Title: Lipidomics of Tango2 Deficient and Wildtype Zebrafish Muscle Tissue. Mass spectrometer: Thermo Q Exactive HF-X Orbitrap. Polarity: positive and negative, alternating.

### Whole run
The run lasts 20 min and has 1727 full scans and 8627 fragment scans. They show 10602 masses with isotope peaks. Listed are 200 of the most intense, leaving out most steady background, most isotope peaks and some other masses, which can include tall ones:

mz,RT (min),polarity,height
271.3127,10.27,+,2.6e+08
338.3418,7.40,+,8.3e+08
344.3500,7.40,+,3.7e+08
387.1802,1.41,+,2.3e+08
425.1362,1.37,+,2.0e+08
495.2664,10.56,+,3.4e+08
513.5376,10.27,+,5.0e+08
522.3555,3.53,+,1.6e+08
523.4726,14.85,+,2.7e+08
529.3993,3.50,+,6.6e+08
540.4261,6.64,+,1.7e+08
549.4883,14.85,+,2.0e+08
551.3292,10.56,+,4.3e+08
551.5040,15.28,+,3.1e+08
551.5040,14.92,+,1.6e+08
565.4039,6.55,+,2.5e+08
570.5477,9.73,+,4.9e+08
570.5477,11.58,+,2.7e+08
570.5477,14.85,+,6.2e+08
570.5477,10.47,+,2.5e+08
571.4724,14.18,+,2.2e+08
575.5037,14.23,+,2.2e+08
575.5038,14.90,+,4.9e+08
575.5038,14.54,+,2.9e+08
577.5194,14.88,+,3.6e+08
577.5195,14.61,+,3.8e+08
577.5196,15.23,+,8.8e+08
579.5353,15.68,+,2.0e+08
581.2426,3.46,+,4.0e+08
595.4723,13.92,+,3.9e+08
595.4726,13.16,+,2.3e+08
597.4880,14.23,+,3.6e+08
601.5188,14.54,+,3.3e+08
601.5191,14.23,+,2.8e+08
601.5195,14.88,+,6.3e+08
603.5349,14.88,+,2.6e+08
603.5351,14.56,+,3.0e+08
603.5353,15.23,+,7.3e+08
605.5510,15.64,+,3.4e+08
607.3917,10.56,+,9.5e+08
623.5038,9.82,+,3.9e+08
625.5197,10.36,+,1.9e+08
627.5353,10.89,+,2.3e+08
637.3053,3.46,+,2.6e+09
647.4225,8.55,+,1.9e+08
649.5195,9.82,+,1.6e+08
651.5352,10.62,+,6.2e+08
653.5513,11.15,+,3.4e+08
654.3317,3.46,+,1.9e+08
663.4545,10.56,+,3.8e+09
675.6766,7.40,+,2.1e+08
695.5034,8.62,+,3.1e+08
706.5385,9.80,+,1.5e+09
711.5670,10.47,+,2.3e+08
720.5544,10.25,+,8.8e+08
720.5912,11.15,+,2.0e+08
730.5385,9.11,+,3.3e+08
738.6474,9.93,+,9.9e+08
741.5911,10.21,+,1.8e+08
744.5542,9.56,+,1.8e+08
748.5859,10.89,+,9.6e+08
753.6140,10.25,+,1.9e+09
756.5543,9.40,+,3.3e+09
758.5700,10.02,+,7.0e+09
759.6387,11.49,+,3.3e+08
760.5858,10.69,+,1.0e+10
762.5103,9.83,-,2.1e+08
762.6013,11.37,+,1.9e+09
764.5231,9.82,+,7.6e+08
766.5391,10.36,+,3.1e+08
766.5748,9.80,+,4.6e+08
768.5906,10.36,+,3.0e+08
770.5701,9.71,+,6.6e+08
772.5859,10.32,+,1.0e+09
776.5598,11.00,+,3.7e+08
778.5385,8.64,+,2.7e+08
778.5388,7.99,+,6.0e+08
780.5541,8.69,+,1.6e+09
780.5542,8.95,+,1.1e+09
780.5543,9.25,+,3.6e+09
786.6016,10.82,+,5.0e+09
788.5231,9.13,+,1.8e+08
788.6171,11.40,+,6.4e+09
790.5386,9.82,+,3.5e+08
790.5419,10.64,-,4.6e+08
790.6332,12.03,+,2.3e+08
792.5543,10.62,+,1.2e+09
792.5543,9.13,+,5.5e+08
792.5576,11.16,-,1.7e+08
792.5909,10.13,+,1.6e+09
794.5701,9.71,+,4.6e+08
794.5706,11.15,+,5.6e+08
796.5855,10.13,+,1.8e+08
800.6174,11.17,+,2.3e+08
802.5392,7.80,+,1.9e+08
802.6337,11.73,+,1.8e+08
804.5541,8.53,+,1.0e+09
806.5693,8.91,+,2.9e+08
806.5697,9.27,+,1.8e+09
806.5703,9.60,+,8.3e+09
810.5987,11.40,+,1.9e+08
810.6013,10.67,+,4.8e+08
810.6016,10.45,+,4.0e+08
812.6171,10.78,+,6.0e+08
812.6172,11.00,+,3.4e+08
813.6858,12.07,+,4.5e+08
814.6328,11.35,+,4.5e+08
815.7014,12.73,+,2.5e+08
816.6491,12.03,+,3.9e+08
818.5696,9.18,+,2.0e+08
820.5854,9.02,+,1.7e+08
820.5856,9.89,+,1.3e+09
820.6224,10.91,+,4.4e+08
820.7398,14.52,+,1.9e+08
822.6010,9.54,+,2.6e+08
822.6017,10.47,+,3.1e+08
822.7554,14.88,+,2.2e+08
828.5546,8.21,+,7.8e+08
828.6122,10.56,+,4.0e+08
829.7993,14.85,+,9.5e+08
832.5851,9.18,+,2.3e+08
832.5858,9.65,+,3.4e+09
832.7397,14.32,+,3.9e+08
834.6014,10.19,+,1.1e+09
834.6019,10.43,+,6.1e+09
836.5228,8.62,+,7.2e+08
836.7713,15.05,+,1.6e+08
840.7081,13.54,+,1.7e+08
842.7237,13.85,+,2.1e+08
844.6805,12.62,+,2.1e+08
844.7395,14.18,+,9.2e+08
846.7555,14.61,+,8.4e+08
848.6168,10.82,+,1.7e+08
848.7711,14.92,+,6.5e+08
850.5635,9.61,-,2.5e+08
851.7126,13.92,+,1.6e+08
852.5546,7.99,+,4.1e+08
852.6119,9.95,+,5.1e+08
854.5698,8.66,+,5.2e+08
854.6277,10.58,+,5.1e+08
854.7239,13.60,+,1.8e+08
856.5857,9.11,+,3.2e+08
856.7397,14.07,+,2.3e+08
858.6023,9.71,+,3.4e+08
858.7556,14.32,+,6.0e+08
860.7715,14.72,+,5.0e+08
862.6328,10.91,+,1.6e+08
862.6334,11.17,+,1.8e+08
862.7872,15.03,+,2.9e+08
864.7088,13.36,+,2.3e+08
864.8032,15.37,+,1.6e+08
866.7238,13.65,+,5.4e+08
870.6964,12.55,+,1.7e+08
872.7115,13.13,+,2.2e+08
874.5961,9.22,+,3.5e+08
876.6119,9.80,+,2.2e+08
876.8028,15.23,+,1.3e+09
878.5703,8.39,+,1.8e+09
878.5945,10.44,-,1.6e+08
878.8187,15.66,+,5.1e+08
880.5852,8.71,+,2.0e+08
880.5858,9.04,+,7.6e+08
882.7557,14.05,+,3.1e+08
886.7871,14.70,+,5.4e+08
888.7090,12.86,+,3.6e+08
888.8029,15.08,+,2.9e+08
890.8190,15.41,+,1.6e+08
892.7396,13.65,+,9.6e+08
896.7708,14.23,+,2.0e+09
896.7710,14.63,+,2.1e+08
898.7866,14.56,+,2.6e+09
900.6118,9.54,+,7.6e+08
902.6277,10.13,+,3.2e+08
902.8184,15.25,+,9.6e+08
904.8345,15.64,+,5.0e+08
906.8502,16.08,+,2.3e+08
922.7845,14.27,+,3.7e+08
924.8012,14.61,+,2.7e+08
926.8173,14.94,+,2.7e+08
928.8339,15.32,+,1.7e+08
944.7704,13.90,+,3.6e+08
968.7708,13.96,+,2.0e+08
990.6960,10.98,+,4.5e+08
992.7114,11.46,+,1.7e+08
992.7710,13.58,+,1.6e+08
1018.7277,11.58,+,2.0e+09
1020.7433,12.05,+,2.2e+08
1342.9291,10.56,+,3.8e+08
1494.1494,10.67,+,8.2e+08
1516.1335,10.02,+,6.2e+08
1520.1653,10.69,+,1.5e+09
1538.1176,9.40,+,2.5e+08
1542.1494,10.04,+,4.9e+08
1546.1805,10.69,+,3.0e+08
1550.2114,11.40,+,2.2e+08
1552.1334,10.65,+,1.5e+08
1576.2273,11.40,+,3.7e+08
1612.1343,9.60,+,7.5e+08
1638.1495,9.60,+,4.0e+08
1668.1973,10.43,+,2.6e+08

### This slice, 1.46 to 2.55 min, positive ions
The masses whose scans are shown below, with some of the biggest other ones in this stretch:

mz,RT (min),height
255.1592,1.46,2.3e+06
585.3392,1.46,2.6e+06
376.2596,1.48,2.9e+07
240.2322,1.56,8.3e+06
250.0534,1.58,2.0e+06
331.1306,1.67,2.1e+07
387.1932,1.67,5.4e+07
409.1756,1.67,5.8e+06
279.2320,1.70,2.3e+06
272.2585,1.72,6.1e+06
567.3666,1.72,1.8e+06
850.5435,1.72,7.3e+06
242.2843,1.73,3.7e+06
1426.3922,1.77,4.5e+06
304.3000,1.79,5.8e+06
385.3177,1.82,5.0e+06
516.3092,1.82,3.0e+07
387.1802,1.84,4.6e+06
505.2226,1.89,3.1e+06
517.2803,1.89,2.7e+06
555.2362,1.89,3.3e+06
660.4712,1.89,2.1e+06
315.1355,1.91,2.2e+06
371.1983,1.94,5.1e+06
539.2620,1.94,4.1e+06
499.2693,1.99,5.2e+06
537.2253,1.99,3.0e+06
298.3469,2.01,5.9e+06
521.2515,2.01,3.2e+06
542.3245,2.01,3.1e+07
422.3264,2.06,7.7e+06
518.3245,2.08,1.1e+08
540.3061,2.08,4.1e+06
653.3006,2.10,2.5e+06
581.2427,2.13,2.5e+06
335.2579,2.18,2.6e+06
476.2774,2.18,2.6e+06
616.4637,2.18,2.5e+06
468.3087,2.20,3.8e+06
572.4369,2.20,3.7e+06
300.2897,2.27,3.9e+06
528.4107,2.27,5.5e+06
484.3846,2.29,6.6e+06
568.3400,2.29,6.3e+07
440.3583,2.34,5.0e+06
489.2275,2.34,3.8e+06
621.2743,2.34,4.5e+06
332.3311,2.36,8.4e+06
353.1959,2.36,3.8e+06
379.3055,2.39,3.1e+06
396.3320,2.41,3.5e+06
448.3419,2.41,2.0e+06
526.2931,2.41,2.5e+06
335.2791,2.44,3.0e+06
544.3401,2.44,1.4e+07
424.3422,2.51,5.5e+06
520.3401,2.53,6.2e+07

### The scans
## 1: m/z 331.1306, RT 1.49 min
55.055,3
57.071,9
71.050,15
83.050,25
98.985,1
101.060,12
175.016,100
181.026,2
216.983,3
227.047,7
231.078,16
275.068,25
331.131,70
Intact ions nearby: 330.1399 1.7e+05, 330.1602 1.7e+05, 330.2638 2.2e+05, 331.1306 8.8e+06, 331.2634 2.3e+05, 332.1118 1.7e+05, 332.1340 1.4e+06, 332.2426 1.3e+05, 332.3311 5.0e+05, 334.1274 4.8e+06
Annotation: Precursor loses C4H8 to 275.068. Candidate ion formulas, none certain: C15H24O6P+, score 0.70; C20H20NaO3+, score 0.25. Top candidate: [M+H]+ of C15H23O6P. Assuming C15H24O6P+: peaks explained: 275.068 C11H16O6P+, 231.078 C10H16O4P+, 227.047 C10H12O4P+, 175.016 C6H8O4P+, 101.060 C5H9O2+, 83.050 C5H7O+, 71.050 C4H7O+, 57.071 C4H9+.

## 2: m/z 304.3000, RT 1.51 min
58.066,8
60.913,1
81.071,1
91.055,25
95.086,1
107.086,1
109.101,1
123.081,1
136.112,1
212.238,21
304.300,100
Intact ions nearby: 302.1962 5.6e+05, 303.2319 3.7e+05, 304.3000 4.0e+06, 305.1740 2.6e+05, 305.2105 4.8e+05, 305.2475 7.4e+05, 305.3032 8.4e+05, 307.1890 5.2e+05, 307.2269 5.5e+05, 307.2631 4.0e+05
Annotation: Ion formula C21H38N+; adduct and structure open. Estimated probability 1.00.
Peak formulas, by exact mass:
- m/z 58.066 C3H8N+
- m/z 91.055 C7H7+
- m/z 212.238 C14H30N+ (loss of C7H8)
- m/z 304.300 C21H38N+ precursor

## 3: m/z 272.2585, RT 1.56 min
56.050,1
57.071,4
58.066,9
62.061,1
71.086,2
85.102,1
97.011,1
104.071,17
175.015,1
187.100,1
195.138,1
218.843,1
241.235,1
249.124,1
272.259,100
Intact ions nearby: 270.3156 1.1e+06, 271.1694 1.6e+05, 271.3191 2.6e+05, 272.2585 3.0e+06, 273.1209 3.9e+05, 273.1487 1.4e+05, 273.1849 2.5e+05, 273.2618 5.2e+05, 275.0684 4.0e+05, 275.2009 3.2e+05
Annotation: [M+H]+ of C16H33NO2; probably 2-(Dodecyldimethylammonio)acetate, CCCCCCCCCCCC[N+](C)(C)CC(=O)[O-] or a near isomer. Estimated probability 0.81. Class: Carboxylic acids and derivatives.
Peak formulas, by exact mass:
- m/z 56.050 C3H6N+
- m/z 57.071 C4H9+
- m/z 58.066 C3H8N+
- m/z 62.061 C2H8NO+
- m/z 71.086 C5H11+
- m/z 85.102 C6H13+
- m/z 104.071 C4H10NO2+
- m/z 272.259 C16H34NO2+ precursor

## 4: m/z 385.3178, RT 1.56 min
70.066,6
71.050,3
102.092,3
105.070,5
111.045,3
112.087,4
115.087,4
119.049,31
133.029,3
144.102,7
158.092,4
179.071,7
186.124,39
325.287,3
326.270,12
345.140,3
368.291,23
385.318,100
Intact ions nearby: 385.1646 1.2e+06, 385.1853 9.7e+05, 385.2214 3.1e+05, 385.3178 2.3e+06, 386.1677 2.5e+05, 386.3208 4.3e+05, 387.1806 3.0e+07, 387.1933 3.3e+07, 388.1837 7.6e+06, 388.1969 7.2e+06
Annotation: [M+H]+ of C20H40N4O3; probably Ethyl lauroyl arginate, CCCCCCCCCCCC(=O)NC(CCCN=C(N)N)C(=O)OCC or a near isomer. Estimated probability 0.75. The spectrum may be mixed.
Peak formulas, by exact mass:
- m/z 70.066 C4H8N+
- m/z 71.050 C4H7O+
- m/z 102.092 C5H12NO+
- m/z 105.070 C8H9+
- m/z 111.045 C6H7O2+
- m/z 112.087 C5H10N3+
- m/z 115.087 C5H11N2O+
- m/z 119.049 C8H7O+
- m/z 133.029 C8H5O2+
- m/z 144.102 C7H14NO2+
- m/z 158.092 C6H12N3O2+
- m/z 179.071 C10H11O3+
- m/z 186.124 C8H16N3O2+
- m/z 325.287 C19H37N2O2+ (loss of CH4N2O)
- m/z 326.270 C19H36NO3+ (loss of CH5N3)
- m/z 368.291 C20H38N3O3+ (loss of NH3)
- m/z 385.318 C20H41N4O3+ precursor

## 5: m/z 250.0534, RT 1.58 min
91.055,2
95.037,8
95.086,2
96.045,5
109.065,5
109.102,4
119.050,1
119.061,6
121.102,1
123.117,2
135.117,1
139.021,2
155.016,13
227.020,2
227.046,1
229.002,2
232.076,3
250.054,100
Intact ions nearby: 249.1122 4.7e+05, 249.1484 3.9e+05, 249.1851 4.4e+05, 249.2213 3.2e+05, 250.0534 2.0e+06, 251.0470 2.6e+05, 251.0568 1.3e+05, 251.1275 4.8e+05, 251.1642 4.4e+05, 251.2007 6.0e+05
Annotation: Small ions: 96.045 C5H6NO+, 91.055 C7H7+. Commonly read as 91.055 (benzyl or tropylium), though other structures fit.

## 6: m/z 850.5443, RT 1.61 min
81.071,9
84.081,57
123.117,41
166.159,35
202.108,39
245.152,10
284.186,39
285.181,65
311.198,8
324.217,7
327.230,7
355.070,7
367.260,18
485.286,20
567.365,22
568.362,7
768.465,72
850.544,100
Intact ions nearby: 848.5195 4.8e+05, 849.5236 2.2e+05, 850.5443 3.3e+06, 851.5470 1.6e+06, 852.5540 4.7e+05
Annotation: Small ions: 166.159 C11H20N+, 123.117 C9H15+, 84.081 C5H10N+, 81.071 C6H9+. Commonly read as 84.081 (lysine or pipecolate immonium), though other structures fit.

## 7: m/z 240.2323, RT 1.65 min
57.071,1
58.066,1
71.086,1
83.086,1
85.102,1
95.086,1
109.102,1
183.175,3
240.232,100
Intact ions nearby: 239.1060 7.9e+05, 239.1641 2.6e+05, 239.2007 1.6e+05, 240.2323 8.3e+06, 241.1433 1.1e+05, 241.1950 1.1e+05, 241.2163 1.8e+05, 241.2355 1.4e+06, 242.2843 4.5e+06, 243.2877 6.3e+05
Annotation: Ion formula C15H30NO+; adduct and structure open. Estimated probability 1.00.
Peak formulas, by exact mass:
- m/z 57.071 C4H9+
- m/z 58.066 C3H8N+
- m/z 71.086 C5H11+
- m/z 83.086 C6H11+
- m/z 85.102 C6H13+
- m/z 95.086 C7H11+
- m/z 109.102 C8H13+
- m/z 183.175 C12H23O+ (loss of C3H7N)
- m/z 240.232 C15H30NO+ precursor

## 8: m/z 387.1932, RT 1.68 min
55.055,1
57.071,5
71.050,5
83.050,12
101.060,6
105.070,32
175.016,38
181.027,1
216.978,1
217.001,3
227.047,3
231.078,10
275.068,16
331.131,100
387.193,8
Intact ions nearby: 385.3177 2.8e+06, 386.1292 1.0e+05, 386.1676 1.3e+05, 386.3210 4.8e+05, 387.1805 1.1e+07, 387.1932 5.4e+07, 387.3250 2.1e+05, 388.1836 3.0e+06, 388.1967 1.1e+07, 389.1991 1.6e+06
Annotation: Precursor loses C4H8 to 331.131. Candidate ion formulas, none certain: C19H32O6P+, score 0.74. Top candidate: [M+H]+ of C19H31O6P. Assuming C19H32O6P+: assigned ions: 331.131 C15H24O6P+, 275.068 C11H16O6P+, 231.078 C10H16O4P+, 175.016 C6H8O4P+, 105.070 C8H9+, 101.060 C5H9O2+, 83.050 C5H7O+, 71.050 C4H7O+, 57.071 C4H9+.

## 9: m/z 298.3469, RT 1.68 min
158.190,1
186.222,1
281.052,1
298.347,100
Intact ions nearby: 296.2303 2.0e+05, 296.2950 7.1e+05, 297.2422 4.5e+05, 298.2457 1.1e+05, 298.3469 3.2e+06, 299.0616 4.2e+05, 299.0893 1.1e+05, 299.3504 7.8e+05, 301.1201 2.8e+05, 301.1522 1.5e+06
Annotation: Ion formula C20H44N+; adduct and structure open. Estimated probability 0.99.
Peak formulas, by exact mass:
- m/z 158.190 C10H24N+
- m/z 186.222 C12H28N+
- m/z 298.347 C20H44N+ precursor

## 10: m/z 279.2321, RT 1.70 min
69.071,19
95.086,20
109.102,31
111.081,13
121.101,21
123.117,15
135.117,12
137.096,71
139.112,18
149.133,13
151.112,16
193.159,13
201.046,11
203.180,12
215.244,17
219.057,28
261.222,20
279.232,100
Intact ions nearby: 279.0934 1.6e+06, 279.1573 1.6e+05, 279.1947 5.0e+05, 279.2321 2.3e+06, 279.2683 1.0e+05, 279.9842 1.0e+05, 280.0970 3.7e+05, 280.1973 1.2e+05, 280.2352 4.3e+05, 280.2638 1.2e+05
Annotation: Ion formula C18H31O2+; adduct and structure open. Estimated probability 0.99.
Peak formulas, by exact mass:
- m/z 69.071 C5H9+
- m/z 95.086 C7H11+
- m/z 109.102 C8H13+
- m/z 111.081 C7H11O+
- m/z 121.101 C9H13+
- m/z 123.117 C9H15+
- m/z 135.117 C10H15+
- m/z 137.096 C9H13O+
- m/z 139.112 C9H15O+
- m/z 149.133 C11H17+
- m/z 151.112 C10H15O+
- m/z 193.159 C13H21O+ (loss of C5H10O)
- m/z 203.180 C15H23+ (loss of C3H8O2)
- m/z 261.222 C18H29O+ (loss of H2O)
- m/z 279.232 C18H31O2+ precursor

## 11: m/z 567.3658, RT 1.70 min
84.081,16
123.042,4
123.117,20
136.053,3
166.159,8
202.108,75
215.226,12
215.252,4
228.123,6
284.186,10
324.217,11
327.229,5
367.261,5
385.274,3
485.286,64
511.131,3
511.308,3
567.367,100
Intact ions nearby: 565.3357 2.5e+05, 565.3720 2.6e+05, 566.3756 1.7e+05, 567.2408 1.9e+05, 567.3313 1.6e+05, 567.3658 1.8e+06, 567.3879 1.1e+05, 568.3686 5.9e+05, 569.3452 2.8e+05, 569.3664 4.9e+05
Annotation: Ion C30H51N2O8+, likely [M+H]+ of C30H50N2O8; structure open. Estimated probability 0.87.
Peak formulas, by exact mass:
- m/z 84.081 C5H10N+
- m/z 123.117 C9H15+
- m/z 166.159 C11H20N+
- m/z 202.108 C9H16NO4+
- m/z 228.123 C11H18NO4+
- m/z 284.186 C15H26NO4+
- m/z 324.217 C18H30NO4+
- m/z 327.229 C17H31N2O4+
- m/z 367.261 C20H35N2O4+
- m/z 485.286 C24H41N2O8+ (loss of C6H10)
- m/z 567.367 C30H51N2O8+ precursor

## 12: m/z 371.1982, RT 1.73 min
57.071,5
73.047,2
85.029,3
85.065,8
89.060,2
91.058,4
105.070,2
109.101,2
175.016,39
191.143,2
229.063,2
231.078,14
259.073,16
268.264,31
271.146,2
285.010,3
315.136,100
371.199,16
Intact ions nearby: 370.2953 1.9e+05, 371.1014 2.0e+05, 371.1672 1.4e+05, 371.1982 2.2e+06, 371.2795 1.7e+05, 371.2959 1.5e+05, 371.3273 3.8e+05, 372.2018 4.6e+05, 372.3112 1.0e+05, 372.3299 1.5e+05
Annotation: Ion formula probably C21H32KO3+. Another ion of the same compound would help confirm this. Estimated probability 0.85.
Peak formulas, by exact mass:
- m/z 57.071 C4H9+
- m/z 85.065 C5H9O+
- m/z 175.016 C8H8KO2+
- m/z 231.078 C12H16KO2+
- m/z 259.073 C13H16KO3+
- m/z 315.136 C17H24KO3+ (loss of C4H8)
- m/z 371.199 C21H32KO3+ precursor

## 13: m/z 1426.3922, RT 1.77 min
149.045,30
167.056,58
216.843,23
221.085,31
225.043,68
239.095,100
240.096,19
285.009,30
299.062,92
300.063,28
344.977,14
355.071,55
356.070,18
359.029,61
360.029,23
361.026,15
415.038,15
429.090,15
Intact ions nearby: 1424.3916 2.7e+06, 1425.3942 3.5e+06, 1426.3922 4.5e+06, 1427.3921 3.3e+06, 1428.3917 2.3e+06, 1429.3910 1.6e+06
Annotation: Likely siloxane background ion. Estimated probability 0.95.

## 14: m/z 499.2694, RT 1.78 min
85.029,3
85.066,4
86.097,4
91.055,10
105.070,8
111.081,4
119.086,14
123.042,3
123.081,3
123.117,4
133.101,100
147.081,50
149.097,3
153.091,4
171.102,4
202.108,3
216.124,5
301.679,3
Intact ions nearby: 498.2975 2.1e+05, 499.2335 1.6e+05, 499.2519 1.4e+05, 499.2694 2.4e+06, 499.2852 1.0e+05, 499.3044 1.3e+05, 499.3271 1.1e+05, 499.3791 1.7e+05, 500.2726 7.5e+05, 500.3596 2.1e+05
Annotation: Ion formula probably C29H39O7+. Estimated probability 0.63.
Peak formulas, by exact mass:
- m/z 91.055 C7H7+
- m/z 105.070 C8H9+
- m/z 111.081 C7H11O+
- m/z 119.086 C9H11+
- m/z 133.101 C10H13+
- m/z 147.081 C10H11O+
- m/z 153.091 C9H13O2+
- m/z 171.102 C9H15O3+

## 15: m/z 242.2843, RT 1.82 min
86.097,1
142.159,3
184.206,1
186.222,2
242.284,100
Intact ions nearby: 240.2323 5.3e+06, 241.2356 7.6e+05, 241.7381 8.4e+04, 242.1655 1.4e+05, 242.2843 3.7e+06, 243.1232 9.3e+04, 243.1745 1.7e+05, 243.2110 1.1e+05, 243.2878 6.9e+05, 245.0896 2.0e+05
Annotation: Tentatively Tetrabutylammonium, CCCC[N+](CCCC)(CCCC)CCCC (C16H36N, [M]+). Estimated probability 0.63.
Peak formulas, by exact mass:
- m/z 86.097 C5H12N+
- m/z 142.159 C9H20N+
- m/z 184.206 C12H26N+ (loss of C4H10)
- m/z 186.222 C12H28N+ (loss of C4H8)
- m/z 242.284 C16H36N+ precursor
Possible structures for C16H36N [M]+ (probability):
- Tetrabutylammonium, CCCC[N+](CCCC)(CCCC)CCCC: 0.63
- something else: 0.37

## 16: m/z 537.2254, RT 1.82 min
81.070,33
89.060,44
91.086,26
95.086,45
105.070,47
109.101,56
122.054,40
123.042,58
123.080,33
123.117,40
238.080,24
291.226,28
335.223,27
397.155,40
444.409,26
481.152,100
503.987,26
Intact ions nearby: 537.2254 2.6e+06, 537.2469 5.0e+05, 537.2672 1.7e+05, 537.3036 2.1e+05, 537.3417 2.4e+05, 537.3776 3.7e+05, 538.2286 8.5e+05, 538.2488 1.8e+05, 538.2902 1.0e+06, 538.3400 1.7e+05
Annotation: Appears at about the same time as scan 14, and together they fit one molecule, C29H38O7, as [M+H]+ there and [M+K]+ here. That would make the ion C29H38KO7+.
Peak formulas, by exact mass:
- m/z 81.070 C6H9+
- m/z 95.086 C7H11+
- m/z 105.070 C8H9+
- m/z 109.101 C8H13+
- m/z 123.080 C8H11O+
- m/z 123.117 C9H15+
- m/z 238.080 C19H10+•
- m/z 335.223 C20H31O4+

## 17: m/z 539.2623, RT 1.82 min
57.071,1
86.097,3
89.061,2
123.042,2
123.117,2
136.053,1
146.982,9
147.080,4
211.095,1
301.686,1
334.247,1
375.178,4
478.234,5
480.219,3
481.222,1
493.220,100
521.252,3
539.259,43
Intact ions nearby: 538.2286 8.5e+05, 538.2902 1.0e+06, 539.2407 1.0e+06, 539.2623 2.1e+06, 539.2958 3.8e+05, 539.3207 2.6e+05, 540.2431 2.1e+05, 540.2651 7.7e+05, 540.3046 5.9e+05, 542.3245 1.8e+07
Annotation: Precursor loses C2H6O to 493.220.

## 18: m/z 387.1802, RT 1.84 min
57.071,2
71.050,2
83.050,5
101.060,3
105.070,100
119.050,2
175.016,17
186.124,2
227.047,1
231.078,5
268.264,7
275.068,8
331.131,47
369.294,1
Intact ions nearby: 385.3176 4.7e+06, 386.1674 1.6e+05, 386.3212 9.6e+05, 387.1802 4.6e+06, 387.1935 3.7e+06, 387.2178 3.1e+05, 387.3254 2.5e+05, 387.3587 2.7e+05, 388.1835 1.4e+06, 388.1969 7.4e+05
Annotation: Ion C22H27O6+, likely [M+H]+ of C22H26O6; structure open. Estimated probability 0.76. The spectrum may be mixed.
Peak formulas, by exact mass:
- m/z 83.050 C5H7O+
- m/z 105.070 C8H9+
Possible structures for C22H26O6 [M+H]+ (probability):
- Cc1ccc(C2OC3COC(c4ccc(C)cc4)OC3C(C(O)CO)O2)cc1: 0.51
- Cc1ccc(C2OCC(C(O)C(O)C3COC(c4ccc(C)cc4)O3)O2)cc1: 0.05
- something else: 0.44

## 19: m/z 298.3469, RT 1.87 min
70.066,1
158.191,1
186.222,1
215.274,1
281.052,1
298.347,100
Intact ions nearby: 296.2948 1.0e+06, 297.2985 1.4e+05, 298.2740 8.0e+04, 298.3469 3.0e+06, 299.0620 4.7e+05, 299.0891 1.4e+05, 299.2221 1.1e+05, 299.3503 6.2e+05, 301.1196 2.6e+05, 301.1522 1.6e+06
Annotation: Ion formula C20H44N+; adduct and structure open.

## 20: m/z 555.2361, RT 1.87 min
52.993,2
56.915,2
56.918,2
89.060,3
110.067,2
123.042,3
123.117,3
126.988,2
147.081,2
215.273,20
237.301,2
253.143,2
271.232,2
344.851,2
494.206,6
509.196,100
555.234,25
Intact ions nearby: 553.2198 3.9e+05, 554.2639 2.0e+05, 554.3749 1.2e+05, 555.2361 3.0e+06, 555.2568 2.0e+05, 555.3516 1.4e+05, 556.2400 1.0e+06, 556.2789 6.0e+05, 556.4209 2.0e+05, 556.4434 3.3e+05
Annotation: Precursor loses C2H6O to 509.196. Candidate ion formulas, none certain: C32H36NaO7+, score 0.65. Top candidate: [M+Na]+ of C32H36O7.

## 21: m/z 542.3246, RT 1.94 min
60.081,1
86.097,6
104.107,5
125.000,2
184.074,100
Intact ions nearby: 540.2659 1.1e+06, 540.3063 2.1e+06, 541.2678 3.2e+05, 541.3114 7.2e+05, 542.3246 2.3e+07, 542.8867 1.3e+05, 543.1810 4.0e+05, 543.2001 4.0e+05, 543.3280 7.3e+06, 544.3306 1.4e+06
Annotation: Lipid: LPC 20:5 (C28H48NO7P, [M+H]+).
Peak formulas, by exact mass:
- m/z 86.097 C5H12N+
- m/z 104.107 C5H14NO+
- m/z 184.074 C5H15NO4P+

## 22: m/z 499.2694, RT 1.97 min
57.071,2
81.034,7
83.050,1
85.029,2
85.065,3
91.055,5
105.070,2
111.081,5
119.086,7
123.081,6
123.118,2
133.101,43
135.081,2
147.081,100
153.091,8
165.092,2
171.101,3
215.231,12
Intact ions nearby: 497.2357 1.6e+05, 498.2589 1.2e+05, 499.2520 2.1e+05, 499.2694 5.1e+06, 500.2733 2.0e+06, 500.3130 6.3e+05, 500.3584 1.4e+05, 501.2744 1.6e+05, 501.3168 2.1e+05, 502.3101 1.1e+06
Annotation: Ion formula C29H39O7+; adduct and structure open. Estimated probability 0.95.
Peak formulas, by exact mass:
- m/z 81.034 C5H5O+
- m/z 91.055 C7H7+
- m/z 111.081 C7H11O+
- m/z 119.086 C9H11+
- m/z 123.081 C8H11O+
- m/z 133.101 C10H13+
- m/z 147.081 C10H11O+
- m/z 153.091 C9H13O2+

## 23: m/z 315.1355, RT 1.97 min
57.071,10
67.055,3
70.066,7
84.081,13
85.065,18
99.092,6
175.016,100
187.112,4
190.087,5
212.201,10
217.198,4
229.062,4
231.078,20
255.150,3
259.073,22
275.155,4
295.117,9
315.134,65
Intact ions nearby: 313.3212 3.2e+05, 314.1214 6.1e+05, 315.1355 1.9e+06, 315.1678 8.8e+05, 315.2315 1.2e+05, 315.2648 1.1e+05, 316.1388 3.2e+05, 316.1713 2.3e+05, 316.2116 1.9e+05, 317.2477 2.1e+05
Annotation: Precursor loses C4H8 to 259.073. Small ions: 99.092 C5H11N2+, 85.065 C5H9O+, 84.081 C5H10N+, 70.066 C4H8N+, 57.071 C4H9+.

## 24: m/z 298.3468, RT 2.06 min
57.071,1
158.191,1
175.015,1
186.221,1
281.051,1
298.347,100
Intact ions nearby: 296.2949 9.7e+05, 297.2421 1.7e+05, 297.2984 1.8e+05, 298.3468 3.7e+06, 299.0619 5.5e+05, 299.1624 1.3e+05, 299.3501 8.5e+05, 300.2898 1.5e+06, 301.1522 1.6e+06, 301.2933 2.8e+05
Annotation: Ion formula C20H44N+; adduct and structure open.

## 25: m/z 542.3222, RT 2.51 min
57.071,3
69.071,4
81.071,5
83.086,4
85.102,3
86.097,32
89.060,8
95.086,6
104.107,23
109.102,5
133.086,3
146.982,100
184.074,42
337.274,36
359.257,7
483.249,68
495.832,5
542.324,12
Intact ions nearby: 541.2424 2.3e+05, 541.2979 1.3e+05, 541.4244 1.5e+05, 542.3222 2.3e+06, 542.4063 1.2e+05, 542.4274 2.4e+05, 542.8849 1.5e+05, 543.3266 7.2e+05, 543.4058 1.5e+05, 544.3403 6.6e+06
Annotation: Ion C26H50NNaO7P+, likely [M+Na]+ of C26H50NO7P; structure open. Estimated probability 0.96.
Peak formulas, by exact mass:
- m/z 69.071 C5H9+
- m/z 81.071 C6H9+
- m/z 86.097 C5H12N+
- m/z 95.086 C7H11+
- m/z 104.107 C5H14NO+
- m/z 109.102 C8H13+
- m/z 146.982 C2H5NaO4P+
- m/z 359.257 C21H36NaO3+
- m/z 483.249 C23H41NaO7P+ (loss of C3H9N)
- m/z 542.324 C26H50NNaO7P+ precursor

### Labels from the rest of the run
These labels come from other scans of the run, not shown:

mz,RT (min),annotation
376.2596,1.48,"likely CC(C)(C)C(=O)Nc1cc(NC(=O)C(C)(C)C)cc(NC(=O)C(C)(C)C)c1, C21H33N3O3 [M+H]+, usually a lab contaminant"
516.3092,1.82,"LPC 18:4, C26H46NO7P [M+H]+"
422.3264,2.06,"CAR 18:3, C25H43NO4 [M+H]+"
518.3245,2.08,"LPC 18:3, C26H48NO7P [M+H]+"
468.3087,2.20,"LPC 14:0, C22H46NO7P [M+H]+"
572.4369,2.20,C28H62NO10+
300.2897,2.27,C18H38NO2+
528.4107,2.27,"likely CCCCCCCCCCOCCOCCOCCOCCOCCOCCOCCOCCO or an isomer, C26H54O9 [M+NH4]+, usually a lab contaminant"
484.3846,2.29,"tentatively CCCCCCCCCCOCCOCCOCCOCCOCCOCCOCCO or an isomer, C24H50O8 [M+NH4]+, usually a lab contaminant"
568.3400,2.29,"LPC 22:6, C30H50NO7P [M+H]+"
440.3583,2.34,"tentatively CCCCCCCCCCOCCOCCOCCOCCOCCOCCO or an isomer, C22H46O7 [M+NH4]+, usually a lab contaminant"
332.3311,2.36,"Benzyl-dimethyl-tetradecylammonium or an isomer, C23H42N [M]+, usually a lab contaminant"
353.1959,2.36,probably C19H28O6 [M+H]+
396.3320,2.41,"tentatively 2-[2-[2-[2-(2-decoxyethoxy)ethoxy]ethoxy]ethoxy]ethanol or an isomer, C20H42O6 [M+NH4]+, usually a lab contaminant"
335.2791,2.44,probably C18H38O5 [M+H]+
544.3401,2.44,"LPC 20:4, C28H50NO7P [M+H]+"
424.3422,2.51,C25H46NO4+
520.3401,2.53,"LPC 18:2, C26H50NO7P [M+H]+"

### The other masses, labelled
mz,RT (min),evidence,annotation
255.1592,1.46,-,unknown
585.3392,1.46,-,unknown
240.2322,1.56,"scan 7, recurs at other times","C15H30NO+ (perhaps background, or a peak's tail)"
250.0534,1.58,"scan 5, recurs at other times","unknown (perhaps background, or a peak's tail)"
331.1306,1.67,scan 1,unknown
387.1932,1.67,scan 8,unknown
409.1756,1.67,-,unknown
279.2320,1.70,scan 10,C18H31O2+
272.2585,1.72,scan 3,"likely 2-(Dodecyldimethylammonio)acetate or an isomer, C16H33NO2 [M+H]+, usually a lab contaminant"
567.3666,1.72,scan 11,probably C30H50N2O8 [M+H]+
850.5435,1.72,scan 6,unknown
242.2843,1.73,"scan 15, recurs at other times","tentatively Tetrabutylammonium, C16H36N [M]+, usually a lab contaminant (perhaps background, or a peak's tail)"
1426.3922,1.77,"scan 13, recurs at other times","probably a siloxane background ion (perhaps background, or a peak's tail)"
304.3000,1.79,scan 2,C21H38N+
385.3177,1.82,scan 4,"likely Ethyl lauroyl arginate or an isomer, C20H40N4O3 [M+H]+ (the spectrum may be mixed)"
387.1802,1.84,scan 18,probably C22H26O6 [M+H]+ (the spectrum may be mixed)
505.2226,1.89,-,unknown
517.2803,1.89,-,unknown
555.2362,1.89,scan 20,unknown
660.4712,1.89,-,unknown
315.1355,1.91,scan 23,unknown
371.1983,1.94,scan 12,tentatively C21H32KO3+
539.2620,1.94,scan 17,unknown
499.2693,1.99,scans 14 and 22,tentatively C29H39O7+
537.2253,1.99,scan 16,tentatively C29H38KO7+
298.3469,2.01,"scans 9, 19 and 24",C20H44N+
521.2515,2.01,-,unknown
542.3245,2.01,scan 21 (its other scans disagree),"LPC 20:5, C28H48NO7P [M+H]+"
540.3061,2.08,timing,probably [M+Na]+ of the molecule that gives 518.3245 (LPC 18:3)
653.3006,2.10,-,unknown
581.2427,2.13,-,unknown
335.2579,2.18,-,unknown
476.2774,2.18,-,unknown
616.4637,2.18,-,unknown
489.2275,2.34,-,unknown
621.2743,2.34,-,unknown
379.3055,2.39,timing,"probably [M+H]+ of the molecule that gives 396.3320 (C20H42O6), usually a lab contaminant"
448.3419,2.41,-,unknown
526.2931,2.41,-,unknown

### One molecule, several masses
- At 2.08 min, 2 masses probably come from one molecule, LPC 18:3 (C26H48NO7P): 518.3245 [M+H]+ and 540.3061 [M+Na]+.
- At 2.41 min, 2 masses probably come from one molecule, tentatively 2-[2-[2-[2-(2-decoxyethoxy)ethoxy]ethoxy]ethoxy]ethanol or an isomer (C20H42O6), usually a lab contaminant: 396.3320 [M+NH4]+ and 379.3055 [M+H]+.